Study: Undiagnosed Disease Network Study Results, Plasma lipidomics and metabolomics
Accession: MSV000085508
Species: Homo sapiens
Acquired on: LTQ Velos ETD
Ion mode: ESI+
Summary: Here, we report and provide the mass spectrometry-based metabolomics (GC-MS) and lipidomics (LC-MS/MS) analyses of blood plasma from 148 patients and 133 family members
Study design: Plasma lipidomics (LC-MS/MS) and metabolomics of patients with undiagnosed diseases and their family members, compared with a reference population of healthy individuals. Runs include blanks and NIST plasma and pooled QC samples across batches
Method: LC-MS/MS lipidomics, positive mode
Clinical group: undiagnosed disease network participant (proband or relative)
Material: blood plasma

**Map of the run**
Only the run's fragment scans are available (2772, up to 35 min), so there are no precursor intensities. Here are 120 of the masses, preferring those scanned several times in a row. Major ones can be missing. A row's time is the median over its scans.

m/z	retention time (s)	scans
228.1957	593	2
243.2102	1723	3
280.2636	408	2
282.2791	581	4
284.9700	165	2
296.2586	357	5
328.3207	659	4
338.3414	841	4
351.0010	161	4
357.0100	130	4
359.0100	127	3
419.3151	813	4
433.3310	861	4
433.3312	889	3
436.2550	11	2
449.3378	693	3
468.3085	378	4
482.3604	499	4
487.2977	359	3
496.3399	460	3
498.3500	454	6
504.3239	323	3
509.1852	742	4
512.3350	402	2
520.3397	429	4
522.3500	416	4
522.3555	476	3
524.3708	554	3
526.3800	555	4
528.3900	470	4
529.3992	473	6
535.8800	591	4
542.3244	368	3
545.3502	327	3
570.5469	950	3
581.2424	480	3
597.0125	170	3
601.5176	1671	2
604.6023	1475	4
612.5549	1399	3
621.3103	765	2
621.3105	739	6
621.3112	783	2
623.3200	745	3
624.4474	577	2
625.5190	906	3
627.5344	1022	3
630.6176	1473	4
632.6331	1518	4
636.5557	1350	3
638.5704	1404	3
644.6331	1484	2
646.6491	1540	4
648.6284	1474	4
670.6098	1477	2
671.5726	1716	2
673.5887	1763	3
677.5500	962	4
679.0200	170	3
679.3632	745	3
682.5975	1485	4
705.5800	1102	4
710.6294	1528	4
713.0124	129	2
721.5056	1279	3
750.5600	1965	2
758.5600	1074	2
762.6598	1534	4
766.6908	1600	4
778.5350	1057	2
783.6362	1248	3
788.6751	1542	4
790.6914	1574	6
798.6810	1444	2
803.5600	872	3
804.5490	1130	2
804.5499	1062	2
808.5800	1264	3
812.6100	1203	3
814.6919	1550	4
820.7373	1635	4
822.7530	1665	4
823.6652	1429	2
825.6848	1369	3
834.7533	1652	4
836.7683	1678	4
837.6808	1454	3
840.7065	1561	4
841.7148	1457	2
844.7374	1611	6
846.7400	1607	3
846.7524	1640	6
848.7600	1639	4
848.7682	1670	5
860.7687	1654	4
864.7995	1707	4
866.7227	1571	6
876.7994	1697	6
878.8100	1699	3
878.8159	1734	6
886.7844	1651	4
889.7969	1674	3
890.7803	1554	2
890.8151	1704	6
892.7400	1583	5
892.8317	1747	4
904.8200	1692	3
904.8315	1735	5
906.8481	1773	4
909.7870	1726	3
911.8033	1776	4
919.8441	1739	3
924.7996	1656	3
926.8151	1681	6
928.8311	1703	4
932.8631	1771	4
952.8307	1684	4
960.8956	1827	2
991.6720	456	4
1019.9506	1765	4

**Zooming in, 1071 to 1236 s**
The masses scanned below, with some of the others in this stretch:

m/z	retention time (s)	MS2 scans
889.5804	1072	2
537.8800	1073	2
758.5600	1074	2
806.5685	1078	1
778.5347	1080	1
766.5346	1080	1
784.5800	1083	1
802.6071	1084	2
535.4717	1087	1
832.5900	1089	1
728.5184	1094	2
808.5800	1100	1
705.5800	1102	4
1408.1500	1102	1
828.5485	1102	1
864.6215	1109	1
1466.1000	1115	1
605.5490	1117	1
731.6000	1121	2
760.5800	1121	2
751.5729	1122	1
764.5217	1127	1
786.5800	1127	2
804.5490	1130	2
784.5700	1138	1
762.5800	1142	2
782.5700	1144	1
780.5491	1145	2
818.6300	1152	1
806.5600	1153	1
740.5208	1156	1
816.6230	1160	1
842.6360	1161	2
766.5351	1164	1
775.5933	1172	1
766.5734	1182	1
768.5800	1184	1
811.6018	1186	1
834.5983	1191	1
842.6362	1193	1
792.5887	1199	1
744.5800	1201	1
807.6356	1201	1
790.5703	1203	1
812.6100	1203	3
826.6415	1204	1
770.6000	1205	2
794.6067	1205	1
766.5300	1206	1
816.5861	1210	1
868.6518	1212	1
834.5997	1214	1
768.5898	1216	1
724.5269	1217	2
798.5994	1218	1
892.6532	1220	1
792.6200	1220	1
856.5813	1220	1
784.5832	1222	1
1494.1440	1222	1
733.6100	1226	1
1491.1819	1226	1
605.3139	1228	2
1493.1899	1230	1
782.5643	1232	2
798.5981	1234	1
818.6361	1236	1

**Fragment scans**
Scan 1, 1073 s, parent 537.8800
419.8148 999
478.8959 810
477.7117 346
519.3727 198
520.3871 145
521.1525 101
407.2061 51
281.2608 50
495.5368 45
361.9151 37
Reads as inorganic or metal-containing ion. A better scan would help confirm this.

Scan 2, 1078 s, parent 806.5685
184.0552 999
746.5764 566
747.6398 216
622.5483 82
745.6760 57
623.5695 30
Ion formula probably C46H81NO8P+. Much of the strong signal is not assigned to this ion.

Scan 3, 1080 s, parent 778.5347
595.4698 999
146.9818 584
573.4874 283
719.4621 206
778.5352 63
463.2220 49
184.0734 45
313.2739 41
Ion formula probably C42H78NNaO8P+. Class: Glycerophospholipids.
Peaks:
  778.5352 C42H78NNaO8P+ (precursor)
  719.4621 C39H69NaO8P+ loss of C3H9N
  463.2220 C23H37NaO6P+
  313.2739 C19H37O3+
  146.9818 C2H5NaO4P+

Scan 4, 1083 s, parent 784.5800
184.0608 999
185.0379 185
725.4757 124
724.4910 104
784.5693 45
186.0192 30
Ion formula probably C44H83NO8P+. A better scan would help confirm this.
Peaks:
  184.0608 C8H10NO4+

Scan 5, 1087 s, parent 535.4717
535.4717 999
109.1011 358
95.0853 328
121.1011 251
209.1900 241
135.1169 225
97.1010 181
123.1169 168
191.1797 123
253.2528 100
Ion formula probably C34H63O4+.
Peaks:
  535.4717 C34H63O4+ (precursor)
  253.2528 C17H33O+
  209.1900 C14H25O+
  191.1797 C14H23+
  135.1169 C10H15+
  123.1169 C9H15+
  121.1011 C9H13+
  109.1011 C8H13+
  97.1010 C7H13+
  95.0853 C7H11+

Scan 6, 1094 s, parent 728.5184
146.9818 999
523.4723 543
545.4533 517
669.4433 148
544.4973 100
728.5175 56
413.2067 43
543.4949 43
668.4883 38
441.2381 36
Ion C38H76NNaO8P+, likely [M+Na]+ of C38H76NO8P; structure open. Class: Glycerophospholipids.
Peaks:
  728.5175 C38H76NNaO8P+ (precursor)
  669.4433 C35H67NaO8P+ loss of C3H9N
  545.4533 C33H62NaO4+ loss of C5H14NO4P
  523.4723 C33H63O4+
  413.2067 C19H35NaO6P+
  146.9818 C2H5NaO4P+

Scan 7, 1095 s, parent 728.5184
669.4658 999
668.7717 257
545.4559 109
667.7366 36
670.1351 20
Ion formula C38H76NNaO8P+; adduct and structure open. A better scan would help confirm this.

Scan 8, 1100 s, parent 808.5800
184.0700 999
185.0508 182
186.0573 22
Ion formula probably C44H84NNaO8P+.

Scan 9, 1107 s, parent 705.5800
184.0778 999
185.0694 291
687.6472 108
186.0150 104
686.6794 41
Ion formula probably C40H82O7P+. A better scan would help confirm this. Much of the strong signal is not assigned to this ion.

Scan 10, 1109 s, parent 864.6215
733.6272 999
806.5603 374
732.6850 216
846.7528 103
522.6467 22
Ion formula probably C46H88NO13+. What was isolated is the M+2 isotope of that ion.

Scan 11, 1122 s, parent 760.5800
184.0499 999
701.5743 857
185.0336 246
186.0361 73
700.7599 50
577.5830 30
Tentatively the lipid PC 34:1 (C42H82NO8P, [M+H]+). This ion alone may not settle the call.

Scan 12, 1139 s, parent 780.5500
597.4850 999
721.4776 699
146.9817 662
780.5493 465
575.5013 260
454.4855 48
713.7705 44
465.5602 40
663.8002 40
Ion C42H80NNaO8P+, likely [M+Na]+ of C42H80NO8P; structure open. Class: Glycerophospholipids.
Peaks:
  780.5493 C42H80NNaO8P+ (precursor)
  721.4776 C39H71NaO8P+ loss of C3H9N
  146.9817 C2H5NaO4P+

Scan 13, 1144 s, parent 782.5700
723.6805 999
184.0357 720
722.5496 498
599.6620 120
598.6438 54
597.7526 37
Ion formula probably C44H81NO8P+. A better scan would help confirm this.
Peaks:
  722.5496 C42H77NO6P+ loss of C2H4O2
  184.0357 C8H8O5+•

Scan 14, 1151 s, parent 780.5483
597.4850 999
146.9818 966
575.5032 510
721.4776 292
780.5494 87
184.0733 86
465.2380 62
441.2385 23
Ion C42H80NNaO8P+, likely [M+Na]+ of C42H80NO8P; structure open.
Peaks:
  780.5494 C42H80NNaO8P+ (precursor)
  721.4776 C39H71NaO8P+ loss of C3H9N
  465.2380 C23H39NaO6P+
  146.9818 C2H5NaO4P+

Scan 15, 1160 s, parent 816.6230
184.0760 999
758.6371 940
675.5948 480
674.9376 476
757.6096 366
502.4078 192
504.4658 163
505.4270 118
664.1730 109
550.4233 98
Ion formula probably C44H87N3O8P+. This ion alone may not settle the call.

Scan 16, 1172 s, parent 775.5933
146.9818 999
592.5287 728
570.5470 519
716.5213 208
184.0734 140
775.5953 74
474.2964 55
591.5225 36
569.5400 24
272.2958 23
Ion formula probably C42H84N2O8P+. A better scan would help confirm this.
Peaks:
  775.5953 C42H84N2O8P+ (precursor)
  716.5213 C39H75NO8P+ loss of C3H9N
  592.5287 C37H70NO4+ loss of C5H14NO4P
  570.5470 C35H72NO4+
  474.2964 C24H45NO6P+
  184.0734 C5H15NO4P+

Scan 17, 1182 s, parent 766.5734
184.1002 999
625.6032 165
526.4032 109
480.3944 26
Tentatively the lipid PC 36:3 (C44H82NO8P, [M+H-H2O]+). A better scan would help confirm this.
Peaks:
  526.4032 C30H57NO4P+

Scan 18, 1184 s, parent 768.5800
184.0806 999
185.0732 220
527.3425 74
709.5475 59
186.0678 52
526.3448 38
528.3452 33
Ion formula probably C44H81NO7P+. What was isolated is the M+2 isotope of that ion.

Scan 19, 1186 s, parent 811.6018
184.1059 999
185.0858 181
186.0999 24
Ion formula probably C46H85NO8P+. What was isolated is the M+1 isotope of that ion.

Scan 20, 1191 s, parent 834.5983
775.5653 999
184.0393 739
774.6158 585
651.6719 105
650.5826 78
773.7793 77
Ion C48H85NO8P+, likely [M+H]+ of C48H84NO8P; structure open. A better scan would help confirm this.
Peaks:
  775.5653 C46H80O7P+ loss of C2H5NO
  184.0393 C11H6NO2+

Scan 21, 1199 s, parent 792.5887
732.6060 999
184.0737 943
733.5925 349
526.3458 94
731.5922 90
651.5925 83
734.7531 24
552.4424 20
Level 3: PC O-38:6 | C46H82NO7P | [M+H]+. Sum composition; the individual chains are not resolved.
Peaks:
  733.5925 C45H82O5P+ loss of CHNO2
  184.0737 C5H15NO4P+

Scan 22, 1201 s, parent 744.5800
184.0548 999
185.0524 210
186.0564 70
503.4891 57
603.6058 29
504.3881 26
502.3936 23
Ion formula probably C42H81NO7P+. What was isolated is the M+2 isotope of that ion.

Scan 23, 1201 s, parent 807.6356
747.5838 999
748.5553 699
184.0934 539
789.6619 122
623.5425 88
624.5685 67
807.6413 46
Ion formula probably C47H88N2O6P+. A better scan would help confirm this.

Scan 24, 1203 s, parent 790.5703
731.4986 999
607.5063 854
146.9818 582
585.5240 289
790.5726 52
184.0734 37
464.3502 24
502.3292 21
Ion C44H82NNaO7P+, likely [M+Na]+ of C44H82NO7P; structure open.
Peaks:
  790.5726 C44H82NNaO7P+ (precursor)
  731.4986 C41H73NaO7P+ loss of C3H9N
  146.9818 C2H5NaO4P+

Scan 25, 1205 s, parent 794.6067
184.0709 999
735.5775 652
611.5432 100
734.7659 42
Ion formula probably C46H85NO7P+.

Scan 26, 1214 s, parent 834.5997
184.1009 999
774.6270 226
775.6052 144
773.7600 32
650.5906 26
Ion formula C48H85NO8P+; adduct and structure open. A better scan would help confirm this.

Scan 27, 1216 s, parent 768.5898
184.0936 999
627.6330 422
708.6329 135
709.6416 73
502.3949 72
Ion formula probably C44H83NO7P+. A better scan would help confirm this.

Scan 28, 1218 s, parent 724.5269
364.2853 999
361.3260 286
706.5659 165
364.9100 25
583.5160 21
Probably PE 36:3, C41H76NO8P, as [M+H-H2O]+. A better scan would help confirm this.
Peaks:
  364.2853 C22H38NO3+

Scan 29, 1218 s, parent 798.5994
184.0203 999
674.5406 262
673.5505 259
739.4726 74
Ion formula probably C45H85NO8P+. A better scan would help confirm this.

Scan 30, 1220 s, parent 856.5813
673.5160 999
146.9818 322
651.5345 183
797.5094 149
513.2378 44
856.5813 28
Tentatively the lipid PC 40:6 (C48H84NO8P, [M+Na]+).
Peaks:
  856.5813 C48H84NNaO8P+ (precursor)
  797.5094 C45H75NaO8P+ loss of C3H9N
  513.2378 C27H39NaO6P+
  146.9818 C2H5NaO4P+

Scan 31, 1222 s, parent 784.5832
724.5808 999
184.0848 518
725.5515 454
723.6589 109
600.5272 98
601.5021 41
Ion formula probably C44H83NO8P+. A better scan would help confirm this.

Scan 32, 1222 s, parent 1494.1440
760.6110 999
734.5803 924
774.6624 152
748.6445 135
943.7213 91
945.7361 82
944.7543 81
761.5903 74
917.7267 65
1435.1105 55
Ion formula probably C80H164N2NaO16P2+. This ion alone may not settle the call. Much of the strong signal is not assigned to this ion.

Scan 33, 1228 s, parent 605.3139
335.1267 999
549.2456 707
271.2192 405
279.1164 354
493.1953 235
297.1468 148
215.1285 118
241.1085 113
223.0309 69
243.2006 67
Ion formula C33H51O6P2+; adduct and structure open. A better scan would help confirm this.

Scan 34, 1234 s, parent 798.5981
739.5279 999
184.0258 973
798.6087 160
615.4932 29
Ion formula probably C45H85NO8P+. A better scan would help confirm this.
Peaks:
  798.6087 C45H85NO8P+ (precursor)
  739.5279 C42H76O8P+ loss of C3H9N

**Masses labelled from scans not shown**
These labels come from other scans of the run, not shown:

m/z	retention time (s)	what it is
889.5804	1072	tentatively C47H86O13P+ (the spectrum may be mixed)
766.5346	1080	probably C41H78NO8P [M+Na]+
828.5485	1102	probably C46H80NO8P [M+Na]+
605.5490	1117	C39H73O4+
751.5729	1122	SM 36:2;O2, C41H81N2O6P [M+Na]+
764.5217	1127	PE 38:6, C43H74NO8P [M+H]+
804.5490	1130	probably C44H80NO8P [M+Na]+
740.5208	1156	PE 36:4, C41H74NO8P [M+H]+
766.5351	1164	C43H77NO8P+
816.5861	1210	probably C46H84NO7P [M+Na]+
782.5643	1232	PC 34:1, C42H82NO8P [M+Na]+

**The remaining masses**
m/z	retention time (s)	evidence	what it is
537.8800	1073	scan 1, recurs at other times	probably an inorganic or metal-containing ion (perhaps background, or a peak's tail)
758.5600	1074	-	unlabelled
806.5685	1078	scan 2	tentatively C46H81NO8P+ (the spectrum may be mixed)
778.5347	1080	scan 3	tentatively C42H78NNaO8P+
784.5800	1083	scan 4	tentatively C44H83NO8P+
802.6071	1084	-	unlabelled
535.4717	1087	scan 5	tentatively C34H63O4+
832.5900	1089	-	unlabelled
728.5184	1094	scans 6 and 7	probably C38H76NO8P [M+Na]+
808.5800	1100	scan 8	tentatively C44H84NNaO8P+
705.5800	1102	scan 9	tentatively C40H82O7P+ (the spectrum may be mixed)
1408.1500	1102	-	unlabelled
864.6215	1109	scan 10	perhaps an isotope peak of C46H88NO13+
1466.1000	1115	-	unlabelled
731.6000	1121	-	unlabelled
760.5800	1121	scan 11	tentatively PC 34:1, C42H82NO8P [M+H]+
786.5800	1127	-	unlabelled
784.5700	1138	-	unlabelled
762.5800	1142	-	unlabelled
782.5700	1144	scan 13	tentatively C44H81NO8P+
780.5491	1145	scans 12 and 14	probably C42H80NO8P [M+Na]+
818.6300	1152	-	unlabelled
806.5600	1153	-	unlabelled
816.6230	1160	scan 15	tentatively C44H87N3O8P+
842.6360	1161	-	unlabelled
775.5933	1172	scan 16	tentatively C42H84N2O8P+
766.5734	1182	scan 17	tentatively PC 36:3, C44H82NO8P [M+H-H2O]+
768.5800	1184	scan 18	perhaps an isotope peak of C44H81NO7P+
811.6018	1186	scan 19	perhaps an isotope peak of C46H85NO8P+
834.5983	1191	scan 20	probably C48H84NO8P [M+H]+
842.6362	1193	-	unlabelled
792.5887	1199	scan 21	PC O-38:6, C46H82NO7P [M+H]+
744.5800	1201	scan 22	perhaps an isotope peak of C42H81NO7P+
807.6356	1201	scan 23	tentatively C47H88N2O6P+
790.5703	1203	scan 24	probably C44H82NO7P [M+Na]+
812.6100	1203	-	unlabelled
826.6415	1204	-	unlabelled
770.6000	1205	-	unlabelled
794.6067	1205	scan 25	tentatively C46H85NO7P+
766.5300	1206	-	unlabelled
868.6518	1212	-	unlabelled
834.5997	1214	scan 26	probably C48H85NO8P+
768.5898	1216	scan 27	tentatively C44H83NO7P+
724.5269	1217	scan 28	likely PE 36:3, C41H76NO8P [M+H-H2O]+
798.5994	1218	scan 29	tentatively C45H85NO8P+
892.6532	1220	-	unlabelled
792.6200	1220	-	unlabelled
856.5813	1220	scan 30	tentatively PC 40:6, C48H84NO8P [M+Na]+
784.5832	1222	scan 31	tentatively C44H83NO8P+
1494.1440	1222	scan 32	tentatively C80H164N2NaO16P2+ (the spectrum may be mixed)
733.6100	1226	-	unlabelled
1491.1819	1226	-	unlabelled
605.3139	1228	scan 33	probably C33H51O6P2+
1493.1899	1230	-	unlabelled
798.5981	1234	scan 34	tentatively C45H85NO8P+
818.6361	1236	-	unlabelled